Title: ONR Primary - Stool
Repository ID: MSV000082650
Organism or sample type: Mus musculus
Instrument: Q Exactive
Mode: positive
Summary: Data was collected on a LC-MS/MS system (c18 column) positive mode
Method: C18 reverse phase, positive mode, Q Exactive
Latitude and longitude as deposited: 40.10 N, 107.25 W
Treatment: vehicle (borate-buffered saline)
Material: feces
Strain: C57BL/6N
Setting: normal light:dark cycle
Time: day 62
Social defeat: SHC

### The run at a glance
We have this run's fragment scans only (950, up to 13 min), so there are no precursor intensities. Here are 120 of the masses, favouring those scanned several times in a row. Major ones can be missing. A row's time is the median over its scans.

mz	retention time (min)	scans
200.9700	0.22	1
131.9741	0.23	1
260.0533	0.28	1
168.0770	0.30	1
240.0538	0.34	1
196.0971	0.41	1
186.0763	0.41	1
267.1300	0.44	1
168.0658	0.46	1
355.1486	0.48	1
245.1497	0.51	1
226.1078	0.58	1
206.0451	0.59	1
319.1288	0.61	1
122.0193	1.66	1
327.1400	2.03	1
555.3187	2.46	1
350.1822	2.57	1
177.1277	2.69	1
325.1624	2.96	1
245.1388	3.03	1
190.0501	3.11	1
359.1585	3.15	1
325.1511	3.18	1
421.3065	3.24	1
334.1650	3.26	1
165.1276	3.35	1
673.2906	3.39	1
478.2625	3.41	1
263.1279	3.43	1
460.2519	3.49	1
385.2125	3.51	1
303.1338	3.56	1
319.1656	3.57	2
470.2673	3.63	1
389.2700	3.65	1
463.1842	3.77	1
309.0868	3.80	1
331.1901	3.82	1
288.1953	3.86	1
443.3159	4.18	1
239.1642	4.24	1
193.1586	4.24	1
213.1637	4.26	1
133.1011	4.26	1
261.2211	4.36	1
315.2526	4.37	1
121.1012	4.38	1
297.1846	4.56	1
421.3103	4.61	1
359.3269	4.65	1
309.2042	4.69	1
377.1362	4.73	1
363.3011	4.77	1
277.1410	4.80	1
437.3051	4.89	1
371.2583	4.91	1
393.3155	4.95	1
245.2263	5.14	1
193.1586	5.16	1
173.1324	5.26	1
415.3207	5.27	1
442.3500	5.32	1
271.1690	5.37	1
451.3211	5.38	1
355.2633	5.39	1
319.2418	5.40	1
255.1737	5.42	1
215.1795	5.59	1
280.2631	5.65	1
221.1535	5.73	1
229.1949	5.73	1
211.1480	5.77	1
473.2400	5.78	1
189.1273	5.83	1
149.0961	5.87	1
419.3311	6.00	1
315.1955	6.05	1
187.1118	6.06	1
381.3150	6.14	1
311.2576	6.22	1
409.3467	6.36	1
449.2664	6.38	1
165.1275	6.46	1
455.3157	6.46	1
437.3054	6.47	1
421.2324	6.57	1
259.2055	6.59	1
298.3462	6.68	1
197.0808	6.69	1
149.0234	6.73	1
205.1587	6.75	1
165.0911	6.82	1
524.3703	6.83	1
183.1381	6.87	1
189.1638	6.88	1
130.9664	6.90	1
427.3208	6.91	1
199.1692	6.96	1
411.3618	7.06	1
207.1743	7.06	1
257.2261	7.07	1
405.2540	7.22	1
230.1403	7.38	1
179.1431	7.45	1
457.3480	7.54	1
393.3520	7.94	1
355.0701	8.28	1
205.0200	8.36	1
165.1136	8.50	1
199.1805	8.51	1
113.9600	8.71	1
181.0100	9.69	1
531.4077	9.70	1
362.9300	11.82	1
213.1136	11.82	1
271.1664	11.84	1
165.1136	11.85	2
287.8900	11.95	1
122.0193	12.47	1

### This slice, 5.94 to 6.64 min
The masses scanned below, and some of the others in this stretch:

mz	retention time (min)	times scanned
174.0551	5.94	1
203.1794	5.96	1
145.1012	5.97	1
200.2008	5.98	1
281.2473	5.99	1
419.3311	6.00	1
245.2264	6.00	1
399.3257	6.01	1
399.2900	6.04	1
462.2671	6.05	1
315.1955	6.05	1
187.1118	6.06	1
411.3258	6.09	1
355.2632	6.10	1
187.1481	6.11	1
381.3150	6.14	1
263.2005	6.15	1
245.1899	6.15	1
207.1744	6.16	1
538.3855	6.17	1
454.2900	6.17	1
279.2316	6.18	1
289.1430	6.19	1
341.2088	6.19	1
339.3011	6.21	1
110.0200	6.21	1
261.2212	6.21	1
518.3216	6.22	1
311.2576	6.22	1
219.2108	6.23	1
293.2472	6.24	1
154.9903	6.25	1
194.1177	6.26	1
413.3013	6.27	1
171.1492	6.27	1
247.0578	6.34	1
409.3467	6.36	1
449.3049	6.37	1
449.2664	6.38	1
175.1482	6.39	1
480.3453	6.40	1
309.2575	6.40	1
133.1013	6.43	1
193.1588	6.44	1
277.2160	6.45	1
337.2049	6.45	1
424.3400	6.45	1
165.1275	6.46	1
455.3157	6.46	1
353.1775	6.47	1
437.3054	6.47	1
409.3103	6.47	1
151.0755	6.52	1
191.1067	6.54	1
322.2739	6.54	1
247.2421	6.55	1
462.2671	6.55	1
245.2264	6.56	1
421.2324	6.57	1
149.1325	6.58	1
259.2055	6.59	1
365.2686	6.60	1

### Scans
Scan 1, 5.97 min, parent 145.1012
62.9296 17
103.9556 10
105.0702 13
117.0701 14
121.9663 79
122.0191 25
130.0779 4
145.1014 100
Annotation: Composition C11H13+; not identified further. This scan alone may not settle the call. Much of the strong signal is not assigned to this ion.

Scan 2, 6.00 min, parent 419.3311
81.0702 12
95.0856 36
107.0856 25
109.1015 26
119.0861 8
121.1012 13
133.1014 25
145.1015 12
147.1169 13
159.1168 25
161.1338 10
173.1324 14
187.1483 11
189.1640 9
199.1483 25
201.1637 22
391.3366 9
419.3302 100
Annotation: Ion formula probably C30H43O+. (p = 0.76).
Annotated peaks:
  419.3302 C30H43O+ (precursor)
  391.3366 C29H43+
  201.1637 C15H21+
  199.1483 C15H19+
  189.1640 C14H21+
  187.1483 C14H19+
  173.1324 C13H17+
  159.1168 C12H15+
  147.1169 C11H15+
  145.1015 C11H13+
  133.1014 C10H13+
  121.1012 C9H13+
  119.0861 C9H11+
  109.1015 C8H13+
  107.0856 C8H11+
  95.0856 C7H11+
  81.0702 C6H9+

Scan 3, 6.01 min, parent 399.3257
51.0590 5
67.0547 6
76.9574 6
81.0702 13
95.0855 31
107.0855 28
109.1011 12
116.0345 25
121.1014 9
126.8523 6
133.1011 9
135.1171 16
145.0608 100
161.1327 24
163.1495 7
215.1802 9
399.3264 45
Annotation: Composition C27H43O2+; not identified further. This scan alone may not settle the call.

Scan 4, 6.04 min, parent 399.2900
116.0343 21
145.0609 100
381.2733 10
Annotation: Low-mass fragments fit 145.0609 C5H9N2O3+, 116.0343 C4H6NO3+. No confident formula. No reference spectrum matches.

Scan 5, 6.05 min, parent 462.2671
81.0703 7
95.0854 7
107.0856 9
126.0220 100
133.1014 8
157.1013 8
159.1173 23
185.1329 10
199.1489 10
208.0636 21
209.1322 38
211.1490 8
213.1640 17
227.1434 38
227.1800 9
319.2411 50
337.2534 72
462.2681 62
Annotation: Ion formula probably C26H40NO4S+. (p = 0.64).
Annotated peaks:
  462.2681 C26H40NO4S+ (precursor)
  337.2534 C24H33O+
  319.2411 C24H31+
  227.1800 C17H23+
  227.1434 C16H19O+
  213.1640 C16H21+
  211.1490 C16H19+
  209.1322 C16H17+
  208.0636 C7H14NO4S+
  199.1489 C15H19+
  185.1329 C14H17+
  159.1173 C12H15+
  157.1013 C12H13+
  133.1014 C10H13+
  126.0220 C2H8NO3S+
  107.0856 C8H11+
  95.0854 C7H11+
  81.0703 C6H9+

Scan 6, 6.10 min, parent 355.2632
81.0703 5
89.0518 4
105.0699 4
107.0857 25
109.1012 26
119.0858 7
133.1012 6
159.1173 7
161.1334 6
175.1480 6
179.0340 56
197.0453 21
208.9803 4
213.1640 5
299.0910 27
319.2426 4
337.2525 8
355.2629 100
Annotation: Composition C24H35O2+; not identified further. This scan alone may not settle the call.

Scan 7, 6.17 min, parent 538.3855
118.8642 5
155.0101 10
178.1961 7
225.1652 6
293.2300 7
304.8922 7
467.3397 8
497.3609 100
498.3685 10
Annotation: Composition C27H57NO7P+; not identified further. This scan alone may not settle the call. (p = 0.92).
Annotated peaks:
  497.3609 C25H54O7P+
  155.0101 C3H8O5P+

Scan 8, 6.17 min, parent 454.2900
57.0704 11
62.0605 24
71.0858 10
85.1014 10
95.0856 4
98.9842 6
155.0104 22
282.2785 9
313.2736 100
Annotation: Lipid LPE 16:0 (C21H44NO7P, [M+H]+); chains and positions are not fixed. (p = 0.92).
Annotated peaks:
  313.2736 C19H37O3+
  282.2785 C18H36NO+
  155.0104 C3H8O5P+
  98.9842 H4O4P+
  95.0856 C7H11+
  85.1014 C6H13+
  71.0858 C5H11+
  62.0605 C2H8NO+
  57.0704 C4H9+

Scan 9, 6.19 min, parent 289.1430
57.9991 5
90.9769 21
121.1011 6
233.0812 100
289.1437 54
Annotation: Composition C17H21O4+; not identified further. This scan alone may not settle the call. (p = 0.93).
Annotated peaks:
  289.1437 C17H21O4+ (precursor)
  233.0812 C13H13O4+
  121.1011 C9H13+
Ranked candidates for C17H20O4 [M+H]+:
  2,6-dimethoxy-5-methyl-3-(3-methylbut-2-enyl)chromen-4-one, COc1ccc2oc(OC)c(CC=C(C)C)c(=O)c2c1C (8%)
  CCCc1cc(=O)oc2cc(O)c3c(c12)OC(C)(C)CC3 (5%)
  CCc1cc(=O)oc2c3c(cc(OC)c12)OC(C)(C)CC3 (5%)
  something else (82%)

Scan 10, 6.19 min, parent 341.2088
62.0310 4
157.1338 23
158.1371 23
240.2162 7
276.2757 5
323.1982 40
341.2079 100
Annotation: Ion formula probably C20H30NaO3+. This scan alone may not settle the call.

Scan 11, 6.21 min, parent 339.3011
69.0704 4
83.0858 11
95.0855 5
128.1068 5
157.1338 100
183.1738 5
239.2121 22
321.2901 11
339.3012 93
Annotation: Composition C20H39N2O2+; not identified further. (p = 0.98).
Annotated peaks:
  339.3012 C20H39N2O2+ (precursor)
  321.2901 C20H37N2O+
  239.2121 C14H27N2O+
  183.1738 C12H23O+
  157.1338 C8H17N2O+
  128.1068 C7H14NO+
  95.0855 C7H11+
  83.0858 C6H11+
  69.0704 C5H9+

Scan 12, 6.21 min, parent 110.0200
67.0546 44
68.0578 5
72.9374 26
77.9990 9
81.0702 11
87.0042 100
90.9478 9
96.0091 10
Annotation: No confident formula. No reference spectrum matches.

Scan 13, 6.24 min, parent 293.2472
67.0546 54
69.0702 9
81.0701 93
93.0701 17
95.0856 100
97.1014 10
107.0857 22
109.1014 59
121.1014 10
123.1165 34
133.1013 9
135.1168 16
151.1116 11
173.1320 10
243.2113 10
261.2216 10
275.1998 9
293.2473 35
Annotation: A weak lead: FA 18:3 methyl ester, C19H32O2, [M+H]+. (p = 0.83).
Annotated peaks:
  293.2473 C19H33O2+ (precursor)
  261.2216 C18H29O+
  243.2113 C18H27+
  151.1116 C10H15O+
  135.1168 C10H15+
  133.1013 C10H13+
  123.1165 C9H15+
  121.1014 C9H13+
  109.1014 C8H13+
  107.0857 C8H11+
  97.1014 C7H13+
  95.0856 C7H11+
  93.0701 C7H9+
  81.0701 C6H9+
  69.0702 C5H9+
  67.0546 C5H7+

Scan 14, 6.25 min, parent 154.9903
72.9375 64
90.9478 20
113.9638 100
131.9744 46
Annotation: Likely inorganic or metal-containing ion. (p = 0.80)

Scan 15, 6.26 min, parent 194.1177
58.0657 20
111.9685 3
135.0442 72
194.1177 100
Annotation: Tentatively (4-carboxyphenyl)methyl-trimethylazanium, C[N+](C)(C)Cc1ccc(C(=O)O)cc1 (C11H16NO2, [M]+). (p = 0.58).
Annotated peaks:
  194.1177 C11H16NO2+ (precursor)
  135.0442 C8H7O2+
  58.0657 C3H8N+
Ranked candidates for C11H16NO2 [M]+:
  (4-carboxyphenyl)methyl-trimethylazanium, C[N+](C)(C)Cc1ccc(C(=O)O)cc1 (58%)
  (3-carboxyphenyl)methyl-trimethylazanium, C[N+](C)(C)Cc1cccc(C(=O)O)c1 (6%)
  something else (36%)

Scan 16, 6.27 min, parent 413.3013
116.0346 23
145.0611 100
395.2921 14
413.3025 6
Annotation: Likely formula C22H42N2O6 ([M+H-H2O]+, ion C22H41N2O5+). This scan alone may not settle the call. (p = 0.71).
Annotated peaks:
  413.3025 C22H41N2O5+ (precursor)
  395.2921 C22H39N2O4+
  145.0611 C5H9N2O3+
  116.0346 C4H6NO3+

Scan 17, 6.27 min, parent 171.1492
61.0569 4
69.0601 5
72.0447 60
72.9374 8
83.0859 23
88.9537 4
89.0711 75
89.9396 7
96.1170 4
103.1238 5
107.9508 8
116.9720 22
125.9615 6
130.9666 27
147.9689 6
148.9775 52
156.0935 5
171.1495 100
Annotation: [M+H]+ of C9H18N2O; a weak lead is 3-Cyclohexyl-1,1-dimethylurea, CN(C)C(=O)NC1CCCCC1 or something close to it. (p = 0.63).
Annotated peaks:
  171.1495 C9H19N2O+ (precursor)
  103.1238 C5H15N2+
  89.0711 C3H9N2O+
  83.0859 C6H11+
  72.0447 C3H6NO+
Ranked candidates for C9H18N2O [M+H]+:
  3-Cyclohexyl-1,1-dimethylurea, CN(C)C(=O)NC1CCCCC1 (46%)
  something else (54%)

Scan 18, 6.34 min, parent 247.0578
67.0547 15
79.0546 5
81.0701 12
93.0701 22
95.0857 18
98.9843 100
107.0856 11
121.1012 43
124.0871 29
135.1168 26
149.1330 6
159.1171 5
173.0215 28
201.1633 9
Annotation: Likely formula C6H15O8P ([M+H]+, ion C6H16O8P+). (p = 0.82).
Annotated peaks:
  173.0215 C3H10O6P+
  98.9843 H4O4P+
  81.0701 C6H9+
  79.0546 C6H7+
  67.0547 C5H7+
Ranked candidates for C6H15O8P [M+H]+:
  glycero-3-phospho-(1'-glycerol), O=P(O)(OCC(O)CO)OCC(O)CO (49%)
  bis(1,3-dihydroxypropan-2-yl) hydrogen phosphate, O=P(O)(OC(CO)CO)OC(CO)CO (15%)
  something else (36%)

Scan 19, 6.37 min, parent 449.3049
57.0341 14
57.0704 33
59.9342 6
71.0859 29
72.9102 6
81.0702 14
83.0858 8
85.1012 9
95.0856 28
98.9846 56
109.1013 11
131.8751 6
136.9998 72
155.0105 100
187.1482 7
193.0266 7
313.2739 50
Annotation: Composition C30H41O3+; not identified further. This scan alone may not settle the call. Much of the strong signal is not assigned to this ion.

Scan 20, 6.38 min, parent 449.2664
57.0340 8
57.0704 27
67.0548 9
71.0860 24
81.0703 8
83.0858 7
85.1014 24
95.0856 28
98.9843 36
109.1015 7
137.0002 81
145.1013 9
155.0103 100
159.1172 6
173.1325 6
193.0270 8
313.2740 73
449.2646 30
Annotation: Low-mass fragments fit 173.1325 C13H17+, 159.1172 C12H15+, 145.1013 C11H13+, 109.1015 C8H13+, 95.0856 C7H11+, 85.1014 C6H13+, 83.0858 C6H11+, 81.0703 C6H9+, 71.0860 C5H11+, 67.0548 C5H7+, 57.0704 C4H9+, 57.0340 C3H5O+. Ranked ion formulas (unconfirmed): C22H42O7P+, score 0.37. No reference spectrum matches.

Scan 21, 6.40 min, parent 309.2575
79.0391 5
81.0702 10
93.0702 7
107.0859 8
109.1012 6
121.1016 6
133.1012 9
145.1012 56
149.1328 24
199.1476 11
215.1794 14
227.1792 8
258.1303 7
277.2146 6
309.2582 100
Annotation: Ion formula probably C23H33+. Possibly formed in the source. (p = 0.58).
Annotated peaks:
  309.2582 C23H33+ (precursor)
  227.1792 C17H23+
  215.1794 C16H23+
  199.1476 C15H19+
  149.1328 C11H17+
  145.1012 C11H13+
  133.1012 C10H13+
  121.1016 C9H13+
  109.1012 C8H13+
  107.0859 C8H11+
  93.0702 C7H9+
  81.0702 C6H9+

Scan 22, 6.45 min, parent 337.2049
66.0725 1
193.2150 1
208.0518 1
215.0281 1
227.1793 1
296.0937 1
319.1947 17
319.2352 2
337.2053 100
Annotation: Neutral losses: H2O to 319.1947. Ranked ion formulas (unconfirmed): C19H30ClN2O+, score 0.12. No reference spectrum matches.

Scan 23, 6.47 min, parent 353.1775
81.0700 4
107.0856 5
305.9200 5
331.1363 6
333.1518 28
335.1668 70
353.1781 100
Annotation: Likely formula C20H21FN4O ([M+H]+, ion C20H22FN4O+). This scan alone may not settle the call. (p = 0.72).
Annotated peaks:
  353.1781 C20H22FN4O+ (precursor)
  335.1668 C20H20FN4+
  107.0856 C8H11+
  81.0700 C6H9+

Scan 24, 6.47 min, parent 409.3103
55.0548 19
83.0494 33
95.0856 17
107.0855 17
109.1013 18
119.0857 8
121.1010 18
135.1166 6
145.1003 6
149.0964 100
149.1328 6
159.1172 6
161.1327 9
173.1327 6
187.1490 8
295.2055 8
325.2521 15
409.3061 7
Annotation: Ion formula probably C28H41O2+. (p = 0.75).
Annotated peaks:
  409.3061 C28H41O2+ (precursor)
  325.2521 C23H33O+
  295.2055 C21H27O+
  187.1490 C14H19+
  173.1327 C13H17+
  161.1327 C12H17+
  159.1172 C12H15+
  149.1328 C11H17+
  149.0964 C10H13O+
  135.1166 C10H15+
  121.1010 C9H13+
  119.0857 C9H11+
  109.1013 C8H13+
  107.0855 C8H11+
  95.0856 C7H11+
  83.0494 C5H7O+
  55.0548 C4H7+

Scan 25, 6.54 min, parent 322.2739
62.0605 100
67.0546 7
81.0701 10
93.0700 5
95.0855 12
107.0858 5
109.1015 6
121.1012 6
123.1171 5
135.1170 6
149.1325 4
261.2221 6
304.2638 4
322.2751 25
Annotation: A weak lead: NAE 18:3, C20H35NO2, [M+H]+. (p = 0.98).
Annotated peaks:
  322.2751 C20H36NO2+ (precursor)
  304.2638 C20H34NO+
  261.2221 C18H29O+
  149.1325 C11H17+
  135.1170 C10H15+
  123.1171 C9H15+
  121.1012 C9H13+
  109.1015 C8H13+
  107.0858 C8H11+
  95.0855 C7H11+
  93.0700 C7H9+
  81.0701 C6H9+
  67.0546 C5H7+
  62.0605 C2H8NO+

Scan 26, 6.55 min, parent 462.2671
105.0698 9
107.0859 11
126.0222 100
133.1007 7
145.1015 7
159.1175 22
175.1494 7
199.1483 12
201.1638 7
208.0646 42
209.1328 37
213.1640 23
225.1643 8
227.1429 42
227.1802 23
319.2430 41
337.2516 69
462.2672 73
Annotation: Ion formula probably C26H40NO4S+. (p = 0.64).
Annotated peaks:
  462.2672 C26H40NO4S+ (precursor)
  319.2430 C24H31+
  227.1802 C17H23+
  227.1429 C16H19O+
  225.1643 C17H21+
  213.1640 C16H21+
  209.1328 C16H17+
  208.0646 C7H14NO4S+
  201.1638 C15H21+
  199.1483 C15H19+
  175.1494 C13H19+
  159.1175 C12H15+
  145.1015 C11H13+
  133.1007 C10H13+
  126.0222 C2H8NO3S+
  107.0859 C8H11+
  105.0698 C8H9+

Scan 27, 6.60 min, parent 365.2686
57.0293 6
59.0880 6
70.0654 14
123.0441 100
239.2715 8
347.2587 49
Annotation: Neutral losses: H2O to 347.2587. Low-mass fragments fit 123.0441 C7H7O2+, 70.0654 C4H8N+. No confident formula. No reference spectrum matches.

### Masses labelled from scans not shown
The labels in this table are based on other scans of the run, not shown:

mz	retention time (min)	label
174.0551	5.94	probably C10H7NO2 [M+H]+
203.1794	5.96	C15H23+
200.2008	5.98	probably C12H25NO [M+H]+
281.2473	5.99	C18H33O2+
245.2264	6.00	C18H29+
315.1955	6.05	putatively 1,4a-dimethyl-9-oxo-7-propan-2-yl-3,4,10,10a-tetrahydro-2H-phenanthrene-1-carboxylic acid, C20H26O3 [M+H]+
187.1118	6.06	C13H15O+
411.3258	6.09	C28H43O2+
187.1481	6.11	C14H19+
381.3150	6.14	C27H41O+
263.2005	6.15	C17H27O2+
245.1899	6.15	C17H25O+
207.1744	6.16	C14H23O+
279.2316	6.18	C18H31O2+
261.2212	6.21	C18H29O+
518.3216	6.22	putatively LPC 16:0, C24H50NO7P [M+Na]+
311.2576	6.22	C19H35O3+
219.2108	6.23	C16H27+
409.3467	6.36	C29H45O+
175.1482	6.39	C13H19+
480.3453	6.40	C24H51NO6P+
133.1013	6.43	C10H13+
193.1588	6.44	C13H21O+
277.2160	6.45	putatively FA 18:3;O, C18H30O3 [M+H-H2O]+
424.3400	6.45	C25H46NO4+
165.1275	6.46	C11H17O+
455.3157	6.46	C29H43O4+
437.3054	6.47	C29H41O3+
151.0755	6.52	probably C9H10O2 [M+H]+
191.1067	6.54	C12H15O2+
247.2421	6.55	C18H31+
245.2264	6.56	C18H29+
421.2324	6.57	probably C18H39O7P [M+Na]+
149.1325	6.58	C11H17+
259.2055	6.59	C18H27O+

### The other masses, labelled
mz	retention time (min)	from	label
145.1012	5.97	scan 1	probably C11H13+ (the spectrum may be mixed)
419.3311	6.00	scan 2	tentatively C30H43O+
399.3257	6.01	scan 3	probably C27H43O2+
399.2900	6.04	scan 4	unknown
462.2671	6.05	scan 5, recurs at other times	tentatively C26H40NO4S+ (perhaps background, or a peak's tail)
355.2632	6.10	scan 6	probably C24H35O2+
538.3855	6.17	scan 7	probably C27H57NO7P+
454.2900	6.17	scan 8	LPE 16:0, C21H44NO7P [M+H]+
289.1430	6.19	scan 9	probably C17H21O4+
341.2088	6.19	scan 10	tentatively C20H30NaO3+
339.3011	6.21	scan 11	C20H39N2O2+
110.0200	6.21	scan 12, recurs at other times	unknown (perhaps background, or a peak's tail)
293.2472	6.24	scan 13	tentatively FA 18:3 methyl ester, C19H32O2 [M+H]+
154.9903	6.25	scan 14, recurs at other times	probably an inorganic or metal-containing ion (perhaps background, or a peak's tail)
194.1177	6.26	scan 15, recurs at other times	tentatively (4-carboxyphenyl)methyl-trimethylazanium, C11H16NO2 [M]+, usually a lab contaminant (perhaps background, or a peak's tail)
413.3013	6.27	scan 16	probably C22H42N2O6 [M+H-H2O]+
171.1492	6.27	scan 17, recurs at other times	tentatively 3-Cyclohexyl-1,1-dimethylurea or an isomer, C9H18N2O [M+H]+ (perhaps background, or a peak's tail)
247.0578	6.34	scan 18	probably C6H15O8P [M+H]+
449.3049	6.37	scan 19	probably C30H41O3+ (the spectrum may be mixed)
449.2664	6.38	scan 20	unknown
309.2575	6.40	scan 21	tentatively C23H33+
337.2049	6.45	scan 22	unknown
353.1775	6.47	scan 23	probably C20H21FN4O [M+H]+
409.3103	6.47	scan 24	tentatively C28H41O2+
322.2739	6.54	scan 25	tentatively NAE 18:3, C20H35NO2 [M+H]+
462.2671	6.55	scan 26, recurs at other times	tentatively C26H40NO4S+ (perhaps background, or a peak's tail)
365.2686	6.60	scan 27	unknown